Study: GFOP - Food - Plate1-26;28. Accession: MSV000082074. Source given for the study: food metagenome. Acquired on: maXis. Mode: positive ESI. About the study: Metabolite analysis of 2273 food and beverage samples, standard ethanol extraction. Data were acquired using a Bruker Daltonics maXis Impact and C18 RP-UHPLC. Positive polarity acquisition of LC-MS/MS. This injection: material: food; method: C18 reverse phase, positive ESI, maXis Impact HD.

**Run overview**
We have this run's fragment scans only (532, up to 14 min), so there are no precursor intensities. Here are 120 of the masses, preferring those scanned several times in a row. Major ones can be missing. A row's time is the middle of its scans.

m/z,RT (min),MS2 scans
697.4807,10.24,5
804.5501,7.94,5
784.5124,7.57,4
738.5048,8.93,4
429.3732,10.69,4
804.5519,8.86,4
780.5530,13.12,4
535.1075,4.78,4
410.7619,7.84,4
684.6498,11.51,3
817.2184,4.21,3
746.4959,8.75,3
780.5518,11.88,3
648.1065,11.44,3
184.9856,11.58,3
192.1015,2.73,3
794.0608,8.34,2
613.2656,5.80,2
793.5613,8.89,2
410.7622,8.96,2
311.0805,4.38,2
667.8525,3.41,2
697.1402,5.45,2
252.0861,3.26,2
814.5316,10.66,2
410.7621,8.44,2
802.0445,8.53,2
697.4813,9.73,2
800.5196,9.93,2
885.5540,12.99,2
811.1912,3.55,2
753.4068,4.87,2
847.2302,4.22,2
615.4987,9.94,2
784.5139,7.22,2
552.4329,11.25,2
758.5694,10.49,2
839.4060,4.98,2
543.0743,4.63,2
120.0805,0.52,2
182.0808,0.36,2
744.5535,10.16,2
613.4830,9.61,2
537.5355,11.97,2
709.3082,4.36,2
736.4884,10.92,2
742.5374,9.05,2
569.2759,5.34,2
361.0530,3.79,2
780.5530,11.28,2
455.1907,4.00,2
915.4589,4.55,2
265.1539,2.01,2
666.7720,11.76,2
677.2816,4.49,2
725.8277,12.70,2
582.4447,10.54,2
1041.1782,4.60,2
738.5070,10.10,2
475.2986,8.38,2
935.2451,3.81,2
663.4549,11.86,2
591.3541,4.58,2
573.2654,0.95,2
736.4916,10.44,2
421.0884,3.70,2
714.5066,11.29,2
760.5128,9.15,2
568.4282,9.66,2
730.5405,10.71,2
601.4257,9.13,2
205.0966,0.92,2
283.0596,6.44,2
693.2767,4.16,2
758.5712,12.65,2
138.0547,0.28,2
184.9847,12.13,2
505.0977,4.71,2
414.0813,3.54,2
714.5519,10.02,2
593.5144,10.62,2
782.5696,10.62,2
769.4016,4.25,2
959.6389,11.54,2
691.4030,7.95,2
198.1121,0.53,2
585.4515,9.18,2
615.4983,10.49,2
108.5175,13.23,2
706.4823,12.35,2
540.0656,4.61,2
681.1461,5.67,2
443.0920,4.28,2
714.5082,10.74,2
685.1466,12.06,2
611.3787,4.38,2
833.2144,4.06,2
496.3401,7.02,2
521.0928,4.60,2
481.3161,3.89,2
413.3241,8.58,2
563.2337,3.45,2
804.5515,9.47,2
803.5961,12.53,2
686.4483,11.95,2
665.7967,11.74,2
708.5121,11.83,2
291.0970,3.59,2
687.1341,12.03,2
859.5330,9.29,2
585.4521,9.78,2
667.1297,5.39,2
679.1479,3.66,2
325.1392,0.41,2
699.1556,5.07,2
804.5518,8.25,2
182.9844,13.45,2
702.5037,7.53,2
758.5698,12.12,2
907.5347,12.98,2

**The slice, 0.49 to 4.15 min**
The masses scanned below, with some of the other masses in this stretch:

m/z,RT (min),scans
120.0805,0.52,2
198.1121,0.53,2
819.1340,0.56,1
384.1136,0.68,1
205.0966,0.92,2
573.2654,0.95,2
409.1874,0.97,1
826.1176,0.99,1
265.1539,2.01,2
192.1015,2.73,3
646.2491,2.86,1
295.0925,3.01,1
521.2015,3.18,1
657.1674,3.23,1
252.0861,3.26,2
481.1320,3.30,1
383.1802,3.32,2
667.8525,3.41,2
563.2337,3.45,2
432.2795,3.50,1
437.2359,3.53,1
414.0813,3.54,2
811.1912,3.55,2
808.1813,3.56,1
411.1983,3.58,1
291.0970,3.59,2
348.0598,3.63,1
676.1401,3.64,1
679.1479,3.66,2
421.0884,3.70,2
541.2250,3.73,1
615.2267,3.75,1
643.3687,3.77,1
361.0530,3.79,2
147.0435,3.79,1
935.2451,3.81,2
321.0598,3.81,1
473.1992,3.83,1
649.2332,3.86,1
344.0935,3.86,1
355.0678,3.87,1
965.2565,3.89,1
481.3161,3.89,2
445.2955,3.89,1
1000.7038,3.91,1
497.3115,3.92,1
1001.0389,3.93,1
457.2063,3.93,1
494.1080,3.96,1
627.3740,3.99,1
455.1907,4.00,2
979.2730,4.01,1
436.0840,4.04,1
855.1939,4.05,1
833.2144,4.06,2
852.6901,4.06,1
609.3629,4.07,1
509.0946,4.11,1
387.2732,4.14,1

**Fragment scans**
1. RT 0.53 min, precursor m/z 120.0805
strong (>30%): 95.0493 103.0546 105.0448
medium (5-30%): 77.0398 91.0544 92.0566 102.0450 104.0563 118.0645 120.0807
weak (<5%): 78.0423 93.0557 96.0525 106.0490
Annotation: The ion is C8H10N+. This scan alone may not settle the call.

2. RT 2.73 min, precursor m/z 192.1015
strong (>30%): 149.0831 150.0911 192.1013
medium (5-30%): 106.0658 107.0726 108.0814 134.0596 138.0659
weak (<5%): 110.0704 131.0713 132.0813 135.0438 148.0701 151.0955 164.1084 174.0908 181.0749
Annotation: The ion is C11H14NO2+. Confidence 1.00.
Assigned peaks: 106.0658 C7H8N+ loss of C4H6O2 | 107.0726 C7H9N+• | 108.0814 C7H10N+ loss of C4H4O2 | 134.0596 C8H8NO+ loss of C3H6O | 149.0831 C9H11NO+• | 150.0911 C9H12NO+ loss of C2H2O | 174.0908 C11H12NO+ loss of H2O | 192.1013 precursor

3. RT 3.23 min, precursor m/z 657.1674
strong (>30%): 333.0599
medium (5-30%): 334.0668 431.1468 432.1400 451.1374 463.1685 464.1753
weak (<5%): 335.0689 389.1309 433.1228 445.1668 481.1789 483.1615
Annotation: [M+H]+ of C28H32O18; a weak lead is COc1c(OC2OC(CO)C(O)C(O)C2O)cc2oc(-c3ccc(O)c(O)c3)c(OC3OC(CO)C(O)C(O)C3O)c(=O)c2c1O or something close to it. Confidence 0.52.
Assigned peaks: 333.0599 C16H13O8+ | 334.0668 C16H14O8+• | 431.1468 C26H23O6+ | 445.1668 C20H29O11+ | 451.1374 C25H23O8+

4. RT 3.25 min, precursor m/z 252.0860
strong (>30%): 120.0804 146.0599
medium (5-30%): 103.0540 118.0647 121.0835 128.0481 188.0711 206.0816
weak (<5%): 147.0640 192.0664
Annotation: Tentatively n-carboxyacetyl-d-phenylalanine, O=C(O)CC(=O)NC(Cc1ccccc1)C(=O)O (C12H13NO5, [M+H]+). Confidence 0.52.
Assigned peaks: 103.0540 C8H7+ | 118.0647 C8H8N+ | 120.0804 C8H10N+ | 128.0481 C9H6N+ | 146.0599 C9H8NO+ | 188.0711 C11H10NO2+ loss of CH2O2 + H2O | 206.0816 C11H12NO3+ loss of CH2O2
Ranked candidates for C12H13NO5 [M+H]+: n-carboxyacetyl-d-phenylalanine, O=C(O)CC(=O)NC(Cc1ccccc1)C(=O)O 52% | none of these 48%

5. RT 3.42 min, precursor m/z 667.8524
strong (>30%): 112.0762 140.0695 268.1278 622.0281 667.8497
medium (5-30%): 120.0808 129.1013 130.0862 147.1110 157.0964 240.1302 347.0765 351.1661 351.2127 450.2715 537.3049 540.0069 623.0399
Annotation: Low-mass fragments fit 120.0808 C8H10N+, 112.0762 C6H10NO+. Formula: undetermined. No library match.

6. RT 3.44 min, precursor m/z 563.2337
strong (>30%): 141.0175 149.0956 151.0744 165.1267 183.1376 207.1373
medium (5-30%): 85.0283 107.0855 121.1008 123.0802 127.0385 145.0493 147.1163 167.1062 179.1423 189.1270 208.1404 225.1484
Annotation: The ion is C25H39O14+. Confidence 0.99.
Assigned peaks: 85.0283 C4H5O2+ | 107.0855 C8H11+ | 121.1008 C9H13+ | 123.0802 C8H11O+ | 127.0385 C6H7O3+ | 141.0175 C6H5O4+ | 145.0493 C6H9O4+ | 147.1163 C11H15+ | 149.0956 C10H13O+ | 151.0744 C9H11O2+ | 165.1267 C11H17O+ | 167.1062 C10H15O2+ | 179.1423 C12H19O+ | 183.1376 C11H19O2+ | 189.1270 C13H17O+ | 207.1373 C13H19O2+ | 225.1484 C13H21O3+

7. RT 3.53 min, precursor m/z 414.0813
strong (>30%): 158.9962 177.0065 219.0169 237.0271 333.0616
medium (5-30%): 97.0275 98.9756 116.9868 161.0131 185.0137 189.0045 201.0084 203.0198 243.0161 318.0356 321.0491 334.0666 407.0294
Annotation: Reads as metal adduct ion. Confidence 0.52.

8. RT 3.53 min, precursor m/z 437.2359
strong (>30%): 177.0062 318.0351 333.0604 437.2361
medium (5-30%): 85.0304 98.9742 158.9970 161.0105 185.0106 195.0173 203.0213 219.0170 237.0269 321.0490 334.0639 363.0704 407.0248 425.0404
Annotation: The ion is C18H38NaO10+. Another ion of the same compound would help confirm this. Some main peaks are unassigned, so the spectrum may be mixed.

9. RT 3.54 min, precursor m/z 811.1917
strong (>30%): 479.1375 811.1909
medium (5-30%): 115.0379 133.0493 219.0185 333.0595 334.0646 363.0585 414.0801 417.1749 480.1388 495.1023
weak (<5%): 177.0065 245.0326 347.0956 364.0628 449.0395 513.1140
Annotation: [M+Na]+ of C33H40O22; a weak lead is COc1c(O)cc2oc(-c3ccc(O)c(O)c3)c(OC3OC(COC4OC(CO)C(O)C(O)C4O)C(O)C(O)C3OC3OCC(O)(CO)C3O)c(=O)c2c1O or something close to it. Confidence 0.52. Likely class: Flavonoids.
Assigned peaks: 115.0379 C5H7O3+ | 133.0493 C5H9O4+ | 414.0801 C17H18O12+• | 811.1909 precursor
Ranked candidates for C33H40O22 [M+Na]+: COc1c(O)cc2oc(-c3ccc(O)c(O)c3)c(OC3OC(COC4OC(CO)C(O)C(O)C4O)C(O)C(O)C3OC3OCC(O)(CO)C3O)c(=O)c2c1O 28% | none of these 72%

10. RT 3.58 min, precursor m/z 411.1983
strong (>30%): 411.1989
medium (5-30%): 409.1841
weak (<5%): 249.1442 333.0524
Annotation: Best ion formula, uncertain: C19H32NaO8+.

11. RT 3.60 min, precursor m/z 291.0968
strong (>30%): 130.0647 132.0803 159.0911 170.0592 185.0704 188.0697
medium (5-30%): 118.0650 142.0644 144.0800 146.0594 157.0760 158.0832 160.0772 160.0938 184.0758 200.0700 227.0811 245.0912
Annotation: Tentatively Malonyltryptophan, O=C(O)CC(=O)NC(Cc1c[nH]c2ccccc12)C(=O)O (C14H14N2O5, [M+H]+). Confidence 0.67. Likely class: Carboxylic acids and derivatives.
Assigned peaks: 118.0650 C8H8N+ | 130.0647 C9H8N+ | 132.0803 C9H10N+ | 142.0644 C10H8N+ | 144.0800 C10H10N+ | 146.0594 C9H8NO+ | 157.0760 C10H9N2+ | 159.0911 C10H11N2+ | 170.0592 C11H8NO+ | 184.0758 C12H10NO+ | 185.0704 C11H9N2O+ | 188.0697 C11H10NO2+ | 200.0700 C12H10NO2+ loss of C2H5NO3 | 227.0811 C13H11N2O2+ loss of CH2O2 + H2O | 245.0912 C13H13N2O3+ loss of CH2O2
Ranked candidates for C14H14N2O5 [M+H]+: Malonyltryptophan, O=C(O)CC(=O)NC(Cc1c[nH]c2ccccc12)C(=O)O 67% | none of these 33%

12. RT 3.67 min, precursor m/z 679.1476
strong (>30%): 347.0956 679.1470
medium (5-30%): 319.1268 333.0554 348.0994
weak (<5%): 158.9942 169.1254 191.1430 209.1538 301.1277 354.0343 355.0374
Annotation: C28H32NaO18+; most likely C28H32O18 as [M+Na]+. No structure assigned. Confidence 0.95.
Assigned peaks: 191.1430 C13H19O+ | 209.1538 C13H21O2+ | 301.1277 C14H21O7+ | 679.1470 precursor

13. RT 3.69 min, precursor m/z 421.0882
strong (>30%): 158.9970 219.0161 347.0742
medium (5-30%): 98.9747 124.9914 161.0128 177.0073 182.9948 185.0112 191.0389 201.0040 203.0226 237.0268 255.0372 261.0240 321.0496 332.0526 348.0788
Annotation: Ranked ion formulas (unconfirmed): C13H22N2NaO10S+ 0.12. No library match.

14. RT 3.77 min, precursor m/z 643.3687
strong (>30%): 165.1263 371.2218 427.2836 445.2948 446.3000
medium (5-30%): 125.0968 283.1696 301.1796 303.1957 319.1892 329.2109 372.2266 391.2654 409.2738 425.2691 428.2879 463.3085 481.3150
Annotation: C33H55O12+; most likely C33H54O12 as [M+H]+. No structure assigned. Confidence 0.81.
Assigned peaks: 125.0968 C8H13O+ | 165.1263 C11H17O+ | 283.1696 C19H23O2+ | 301.1796 C19H25O3+ | 303.1957 C19H27O3+ | 319.1892 C19H27O4+ | 329.2109 C21H29O3+ | 391.2654 C20H39O7+ | 445.2948 C27H41O5+ | 481.3150 C27H45O7+
Ranked candidates for C33H54O12 [M+H]+: CC(C)(CCC(O)C(C)(O)C1CCC2(O)C3=CC(=O)C4CC(O)C(O)CC4(C)C3CCC12C)OC1OC(CO)C(O)C(O)C1O 12% | CC(C)(O)CCC(OC1OC(CO)C(O)C(O)C1O)C(C)(O)C1CCC2(O)C3=CC(=O)C4CC(O)C(O)CC4(C)C3CCC12C 5% | CC(C)(O)CCC(O)C(C)(OC1OC(CO)C(O)C(O)C1O)C1CCC2(O)C3=CC(=O)C4CC(O)C(O)CC4(C)C3CCC12C 4% | none of these 79%

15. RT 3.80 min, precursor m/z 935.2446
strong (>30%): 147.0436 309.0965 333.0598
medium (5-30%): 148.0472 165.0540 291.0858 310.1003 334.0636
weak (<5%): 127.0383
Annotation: [M+H]+ of C42H46O24; a weak lead is COc1c(O)cc2oc(-c3ccc(O)c(O)c3)c(OC3OC(COC4OC(CO)C(O)C(O)C4OC(=O)C=Cc4ccc(O)cc4)C(O)C(O)C3OC3OCC(O)(CO)C3O)c(=O)c2c1O or something close to it. Confidence 0.51.
Assigned peaks: 147.0436 C9H7O2+ | 165.0540 C9H9O3+ | 291.0858 C15H15O6+ | 309.0965 C15H17O7+ | 333.0598 C16H13O8+
Ranked candidates for C42H46O24 [M+H]+: COc1c(O)cc2oc(-c3ccc(O)c(O)c3)c(OC3OC(COC4OC(CO)C(O)C(O)C4OC(=O)C=Cc4ccc(O)cc4)C(O)C(O)C3OC3OCC(O)(CO)C3O)c(=O)c2c1O 12% | none of these 88%

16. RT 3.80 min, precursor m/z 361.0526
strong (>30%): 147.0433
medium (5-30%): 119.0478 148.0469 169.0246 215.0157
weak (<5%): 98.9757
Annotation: C15H14NaO9+; most likely C15H14O9 as [M+Na]+. No structure assigned. Confidence 1.00.
Assigned peaks: 119.0478 C8H7O+ | 147.0433 C9H7O2+ | 169.0246 C9H6NaO2+ | 215.0157 C6H8NaO7+
Ranked candidates for C15H14O9 [M+Na]+: 2-O-acetyl-trans-coutaric acid, CC(=O)OC(C(=O)O)C(OC(=O)C=Cc1ccc(O)cc1)C(=O)O 10% | O=C(O)CC(C(=O)O)C(OC(=O)C=Cc1ccc(O)cc1)C(=O)O 7% | O=C(O)CC(CC(=O)O)(OC(=O)C=Cc1ccc(O)cc1)C(=O)O (in silico) 4% | none of these 79%

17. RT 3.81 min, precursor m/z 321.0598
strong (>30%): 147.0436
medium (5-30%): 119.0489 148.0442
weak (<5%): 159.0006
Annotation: C15H13O8+; most likely C15H12O8 as [M+H]+. No structure assigned. Confidence 0.78.
Assigned peaks: 119.0489 C8H7O+ | 147.0436 C9H7O2+

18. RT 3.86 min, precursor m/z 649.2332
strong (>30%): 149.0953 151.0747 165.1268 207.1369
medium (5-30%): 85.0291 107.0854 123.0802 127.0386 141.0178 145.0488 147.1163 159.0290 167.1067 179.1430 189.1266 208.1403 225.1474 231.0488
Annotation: Best ion formula, uncertain: C28H41O17+. Confidence 0.70.
Assigned peaks: 85.0291 C4H5O2+ | 107.0854 C8H11+ | 123.0802 C8H11O+ | 127.0386 C6H7O3+ | 141.0178 C6H5O4+ | 145.0488 C6H9O4+ | 147.1163 C11H15+ | 149.0953 C10H13O+ | 151.0747 C9H11O2+ | 159.0290 C6H7O5+ | 165.1268 C11H17O+ | 167.1067 C10H15O2+ | 179.1430 C12H19O+ | 189.1266 C13H17O+ | 207.1369 C13H19O2+ | 225.1474 C13H21O3+ | 231.0488 C9H11O7+

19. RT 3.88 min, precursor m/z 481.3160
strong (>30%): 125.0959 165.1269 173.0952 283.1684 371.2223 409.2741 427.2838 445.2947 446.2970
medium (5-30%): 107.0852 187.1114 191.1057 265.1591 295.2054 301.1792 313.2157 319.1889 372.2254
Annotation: Likely Ecdysterone, CC(C)(O)CCC(O)C(C)(O)C1CCC2(O)C3=CC(=O)C4CC(O)C(O)CC4(C)C3CCC12C or a close isomer (C27H44O7, [M+H]+). Confidence 0.74.
Assigned peaks: 107.0852 C8H11+ | 125.0959 C8H13O+ | 165.1269 C11H17O+ | 173.0952 C12H13O+ | 187.1114 C13H15O+ | 191.1057 C12H15O2+ | 319.1889 C19H27O4+ | 409.2741 C27H37O3+ | 427.2838 C27H39O4+ loss of 3 H2O | 445.2947 C27H41O5+ loss of 2 H2O

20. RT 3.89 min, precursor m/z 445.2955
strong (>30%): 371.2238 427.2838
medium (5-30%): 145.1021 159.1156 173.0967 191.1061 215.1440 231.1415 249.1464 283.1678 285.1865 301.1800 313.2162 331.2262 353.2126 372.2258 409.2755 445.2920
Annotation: Comes out with scan 19, and the two masses fit one molecule, C27H44O7, as [M+H]+ there and [M+H-2H2O]+ here. The ion is then C27H41O5+.
Assigned peaks: 159.1156 C12H15+ | 173.0967 C12H13O+ | 191.1061 C12H15O2+ | 215.1440 C15H19O+ | 249.1464 C15H21O3+ | 283.1678 C19H23O2+ | 301.1800 C19H25O3+ | 313.2162 C21H29O2+ | 331.2262 C21H31O3+ | 409.2755 C27H37O3+ loss of 2 H2O | 427.2838 C27H39O4+ loss of H2O | 445.2920 precursor
Ranked candidates: Ecdysterone, CC(C)(O)CCC(O)C(C)(O)C1CCC2(O)C3=CC(=O)C4CC(O)C(O)CC4(C)C3CCC12C as [M+H-2H2O]+ 12% | 9(11)-Dehydromanogenin, CC1CCC2(OC1)OC1CC3C4CCC5CC(O)C(O)CC5(C)C4=CC(=O)C3(C)C1C2C as [M+H]+ 6% | CC1CCC2(OC1)OC1CC3C4CC(=O)C5CC(O)C(=O)CC5(C)C4CCC3(C)C1C2C as [M+H]+ (in silico) 3% | none of these 79%

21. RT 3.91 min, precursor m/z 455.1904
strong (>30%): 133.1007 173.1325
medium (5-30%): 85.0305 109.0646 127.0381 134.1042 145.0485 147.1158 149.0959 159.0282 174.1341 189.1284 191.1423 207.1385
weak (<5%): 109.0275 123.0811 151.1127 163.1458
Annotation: Best ion formula, uncertain: C22H31O10+. Confidence 0.76.
Assigned peaks: 109.0275 C6H5O2+ | 109.0646 C7H9O+ | 123.0811 C8H11O+ | 127.0381 C6H7O3+ | 133.1007 C10H13+ | 145.0485 C6H9O4+ | 147.1158 C11H15+ | 149.0959 C10H13O+ | 159.0282 C6H7O5+ | 173.1325 C13H17+ | 191.1423 C13H19O+ | 207.1385 C13H19O2+

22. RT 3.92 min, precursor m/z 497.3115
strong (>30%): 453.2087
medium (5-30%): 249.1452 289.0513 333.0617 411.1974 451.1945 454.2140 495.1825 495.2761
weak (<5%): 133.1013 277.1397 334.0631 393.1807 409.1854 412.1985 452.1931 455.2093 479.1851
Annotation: The ion is C27H45O8+. This scan alone may not settle the call. Some main peaks are unassigned, so the spectrum may be mixed.

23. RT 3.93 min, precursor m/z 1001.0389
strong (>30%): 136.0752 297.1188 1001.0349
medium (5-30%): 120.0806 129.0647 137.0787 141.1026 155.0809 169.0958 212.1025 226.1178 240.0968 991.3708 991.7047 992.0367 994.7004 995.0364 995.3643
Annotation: Low-mass fragments fit 141.1026 C7H13N2O+, 120.0806 C8H10N+. Formula: undetermined. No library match.

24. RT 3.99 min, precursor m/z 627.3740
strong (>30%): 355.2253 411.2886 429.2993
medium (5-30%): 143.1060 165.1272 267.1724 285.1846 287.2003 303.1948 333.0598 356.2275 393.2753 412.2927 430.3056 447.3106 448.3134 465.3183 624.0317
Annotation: C33H55O11+; most likely C33H54O11 as [M+H]+. No structure assigned.

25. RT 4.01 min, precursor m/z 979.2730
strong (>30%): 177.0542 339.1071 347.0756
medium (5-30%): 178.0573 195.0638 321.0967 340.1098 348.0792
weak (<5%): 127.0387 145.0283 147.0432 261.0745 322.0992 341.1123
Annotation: C44H51O25+; most likely C44H50O25 as [M+H]+. No structure assigned. Confidence 0.99.
Assigned peaks: 177.0542 C10H9O3+ | 195.0638 C10H11O4+ | 321.0967 C16H17O7+ | 339.1071 C16H19O8+ | 347.0756 C17H15O8+
Ranked candidates for C44H50O25 [M+H]+: COc1cc(C=CC(=O)OC2C(OCC3OC(Oc4c(-c5ccc(O)c(OC)c5)oc5cc(O)c(OC)c(O)c5c4=O)C(OC4OCC(O)(CO)C4O)C(O)C3O)OC(CO)C(O)C2O)ccc1O 18% | none of these 82%

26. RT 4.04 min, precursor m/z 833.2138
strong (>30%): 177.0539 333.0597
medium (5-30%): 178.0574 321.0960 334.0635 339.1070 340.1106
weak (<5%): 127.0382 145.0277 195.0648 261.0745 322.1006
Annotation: [M+H]+ of C38H40O21; a weak lead is COc1cc(C=CC(=O)OC2C(OCC3OC(Oc4c(-c5ccc(O)c(O)c5)oc5cc(O)c(OC)c(O)c5c4=O)C(O)C(O)C3O)OC(CO)C(O)C2O)ccc1O or something close to it. Confidence 0.53. Likely class: Flavonoids.
Assigned peaks: 127.0382 C6H7O3+ | 177.0539 C10H9O3+ | 321.0960 C16H17O7+ | 333.0597 C16H13O8+ | 339.1070 C16H19O8+
Ranked candidates for C38H40O21 [M+H]+: COc1cc(C=CC(=O)OC2C(OCC3OC(Oc4c(-c5ccc(O)c(O)c5)oc5cc(O)c(OC)c(O)c5c4=O)C(O)C(O)C3O)OC(CO)C(O)C2O)ccc1O 15% | COc1cc(C=CC(=O)OC2C(OC3C(Oc4c(-c5ccc(O)c(O)c5)oc5cc(O)c(OC)c(O)c5c4=O)OC(CO)C(O)C3O)OC(CO)C(O)C2O)ccc1O (in silico) 4% | none of these 81%

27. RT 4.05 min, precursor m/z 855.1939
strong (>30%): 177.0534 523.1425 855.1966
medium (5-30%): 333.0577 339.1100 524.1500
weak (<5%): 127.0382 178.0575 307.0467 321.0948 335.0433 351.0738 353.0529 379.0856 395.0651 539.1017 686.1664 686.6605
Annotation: Elutes with scan 26, and together they fit one molecule, C38H40O21, as [M+H]+ there and [M+Na]+ here. [M+Na]+ of C38H40O21; a weak lead is COc1cc(C=CC(=O)OC2C(OCC3OC(Oc4c(-c5ccc(O)c(O)c5)oc5cc(O)c(OC)c(O)c5c4=O)C(O)C(O)C3O)OC(CO)C(O)C2O)ccc1O or something close to it. Another ion of the same compound would help confirm this. Confidence 0.52.
Assigned peaks: 127.0382 C6H7O3+ | 177.0534 C10H9O3+ | 351.0738 C9H19O14+ | 855.1966 precursor

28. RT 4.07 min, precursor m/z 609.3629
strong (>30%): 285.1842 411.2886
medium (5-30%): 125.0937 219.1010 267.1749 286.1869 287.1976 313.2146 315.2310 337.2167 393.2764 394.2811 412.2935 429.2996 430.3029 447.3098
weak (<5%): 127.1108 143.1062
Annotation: Comes out with scan 24, and together they fit one molecule, C33H54O11, as [M+H]+ there and [M+H-H2O]+ here. [M+H-H2O]+ of C33H54O11; a weak lead is CC(C)(CCC(O)C(C)(O)C1CCC2(O)C3=CC(=O)C4CC(O)CCC4(C)C3CCC12C)OC1OC(CO)C(O)C(O)C1O or something close to it. Confidence 0.51.
Assigned peaks: 219.1010 C13H15O3+ | 267.1749 C19H23O+ | 285.1842 C19H25O2+ | 287.1976 C19H27O2+ | 313.2146 C21H29O2+ | 315.2310 C21H31O2+ | 411.2886 C27H39O3+ | 429.2996 C27H41O4+ | 447.3098 C27H43O5+
Ranked candidates for C33H54O11 [M+H-H2O]+: CC(C)(CCC(O)C(C)(O)C1CCC2(O)C3=CC(=O)C4CC(O)CCC4(C)C3CCC12C)OC1OC(CO)C(O)C(O)C1O 28% | none of these 72%

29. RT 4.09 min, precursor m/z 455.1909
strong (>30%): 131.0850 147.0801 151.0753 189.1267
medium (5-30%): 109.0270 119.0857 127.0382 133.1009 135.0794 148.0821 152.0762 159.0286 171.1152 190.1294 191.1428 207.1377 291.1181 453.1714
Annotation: The ion is C22H31O10+. Confidence 0.99.
Assigned peaks: 109.0270 C6H5O2+ | 119.0857 C9H11+ | 127.0382 C6H7O3+ | 131.0850 C10H11+ | 133.1009 C10H13+ | 135.0794 C9H11O+ | 147.0801 C10H11O+ | 151.0753 C9H11O2+ | 159.0286 C6H7O5+ | 171.1152 C13H15+ | 189.1267 C13H17O+ | 191.1428 C13H19O+ | 207.1377 C13H19O2+

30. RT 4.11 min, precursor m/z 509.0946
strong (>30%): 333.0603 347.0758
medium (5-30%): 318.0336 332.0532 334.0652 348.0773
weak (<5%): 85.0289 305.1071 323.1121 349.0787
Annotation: Best ion formula, uncertain: C22H21O14+. Confidence 0.69.
Assigned peaks: 85.0289 C4H5O2+ | 332.0532 C16H12O8+• | 333.0603 C16H13O8+ | 347.0758 C17H15O8+

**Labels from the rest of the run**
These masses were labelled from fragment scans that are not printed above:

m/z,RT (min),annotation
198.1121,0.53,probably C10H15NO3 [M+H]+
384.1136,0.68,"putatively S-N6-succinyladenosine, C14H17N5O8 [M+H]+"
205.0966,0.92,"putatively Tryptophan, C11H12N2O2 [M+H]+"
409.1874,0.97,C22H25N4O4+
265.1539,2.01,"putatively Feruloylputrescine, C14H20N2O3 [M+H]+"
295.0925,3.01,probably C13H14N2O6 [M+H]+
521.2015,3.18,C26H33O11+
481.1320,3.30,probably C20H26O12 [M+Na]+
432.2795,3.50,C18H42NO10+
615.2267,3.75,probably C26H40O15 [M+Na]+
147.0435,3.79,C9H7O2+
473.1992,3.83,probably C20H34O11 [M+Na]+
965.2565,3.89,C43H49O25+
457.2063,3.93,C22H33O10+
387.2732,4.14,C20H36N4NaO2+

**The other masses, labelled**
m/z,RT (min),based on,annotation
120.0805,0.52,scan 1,probably C8H10N+
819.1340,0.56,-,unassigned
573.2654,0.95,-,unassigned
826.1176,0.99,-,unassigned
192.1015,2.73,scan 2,C11H14NO2+
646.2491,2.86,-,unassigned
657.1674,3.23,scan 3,"tentatively COc1c(OC2OC(CO)C(O)C(O)C2O)cc2oc(-c3ccc(O)c(O)c3)c(OC3OC(CO)C(O)C(O)C3O)c(=O)c2c1O or an isomer, C28H32O18 [M+H]+"
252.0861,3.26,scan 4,"tentatively n-carboxyacetyl-d-phenylalanine, C12H13NO5 [M+H]+"
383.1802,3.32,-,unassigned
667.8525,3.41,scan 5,unassigned
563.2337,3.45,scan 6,C25H39O14+
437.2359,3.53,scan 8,probably C18H38NaO10+ (the spectrum may be mixed)
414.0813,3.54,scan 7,probably a metal adduct ion
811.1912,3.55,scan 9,"tentatively COc1c(O)cc2oc(-c3ccc(O)c(O)c3)c(OC3OC(COC4OC(CO)C(O)C(O)C4O)C(O)C(O)C3OC3OCC(O)(CO)C3O)c(=O)c2c1O or an isomer, C33H40O22 [M+Na]+"
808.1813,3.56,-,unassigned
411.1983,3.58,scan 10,tentatively C19H32NaO8+
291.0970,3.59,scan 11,"tentatively Malonyltryptophan, C14H14N2O5 [M+H]+"
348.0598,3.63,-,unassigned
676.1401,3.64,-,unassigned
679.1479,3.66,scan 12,probably C28H32O18 [M+Na]+
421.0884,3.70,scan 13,unassigned
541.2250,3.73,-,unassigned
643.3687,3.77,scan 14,probably C33H54O12 [M+H]+
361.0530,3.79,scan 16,probably C15H14O9 [M+Na]+
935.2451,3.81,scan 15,"tentatively COc1c(O)cc2oc(-c3ccc(O)c(O)c3)c(OC3OC(COC4OC(CO)C(O)C(O)C4OC(=O)C=Cc4ccc(O)cc4)C(O)C(O)C3OC3OCC(O)(CO)C3O)c(=O)c2c1O or an isomer, C42H46O24 [M+H]+"
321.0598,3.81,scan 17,probably C15H12O8 [M+H]+
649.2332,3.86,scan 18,tentatively C28H41O17+
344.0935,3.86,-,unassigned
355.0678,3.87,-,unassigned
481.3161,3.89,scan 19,"likely Ecdysterone or an isomer, C27H44O7 [M+H]+"
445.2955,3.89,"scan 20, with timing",probably [M+H-2H2O]+ of the molecule that gives 481.3161 (likely Ecdysterone or an isomer)
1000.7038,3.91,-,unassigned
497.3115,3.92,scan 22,probably C27H45O8+ (the spectrum may be mixed)
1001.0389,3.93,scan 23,unassigned
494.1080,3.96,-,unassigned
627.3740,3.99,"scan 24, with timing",probably [M+H]+ of the molecule that gives 609.3629 (C33H54O11)
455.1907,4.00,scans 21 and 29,tentatively C22H31O10+
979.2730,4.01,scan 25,probably C44H50O25 [M+H]+
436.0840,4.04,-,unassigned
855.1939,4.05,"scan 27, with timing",probably [M+Na]+ of the molecule that gives 833.2144 (C38H40O21)
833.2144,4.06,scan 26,"tentatively COc1cc(C=CC(=O)OC2C(OCC3OC(Oc4c(-c5ccc(O)c(O)c5)oc5cc(O)c(OC)c(O)c5c4=O)C(O)C(O)C3O)OC(CO)C(O)C2O)ccc1O or an isomer, C38H40O21 [M+H]+"
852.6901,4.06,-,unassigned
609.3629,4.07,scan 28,"tentatively CC(C)(CCC(O)C(C)(O)C1CCC2(O)C3=CC(=O)C4CC(O)CCC4(C)C3CCC12C)OC1OC(CO)C(O)C(O)C1O or an isomer, C33H54O11 [M+H-H2O]+"
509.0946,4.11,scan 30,tentatively C22H21O14+

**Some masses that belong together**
- At 3.89 min, 2 masses probably come from one molecule, likely Ecdysterone or an isomer (C27H44O7): 481.3161 [M+H]+ and 445.2955 [M+H-2H2O]+.
- At 4.06 min, 2 masses probably come from one molecule, tentatively COc1cc(C=CC(=O)OC2C(OCC3OC(Oc4c(-c5ccc(O)c(O)c5)oc5cc(O)c(OC)c(O)c5c4=O)C(O)C(O)C3O)OC(CO)C(O)C2O)ccc1O or an isomer (C38H40O21): 833.2144 [M+H]+ and 855.1939 [M+Na]+.
- At 4.07 min, 2 masses probably come from one molecule, tentatively CC(C)(CCC(O)C(C)(O)C1CCC2(O)C3=CC(=O)C4CC(O)CCC4(C)C3CCC12C)OC1OC(CO)C(O)C(O)C1O or an isomer (C33H54O11): 609.3629 [M+H-H2O]+ and 627.3740 [M+H]+.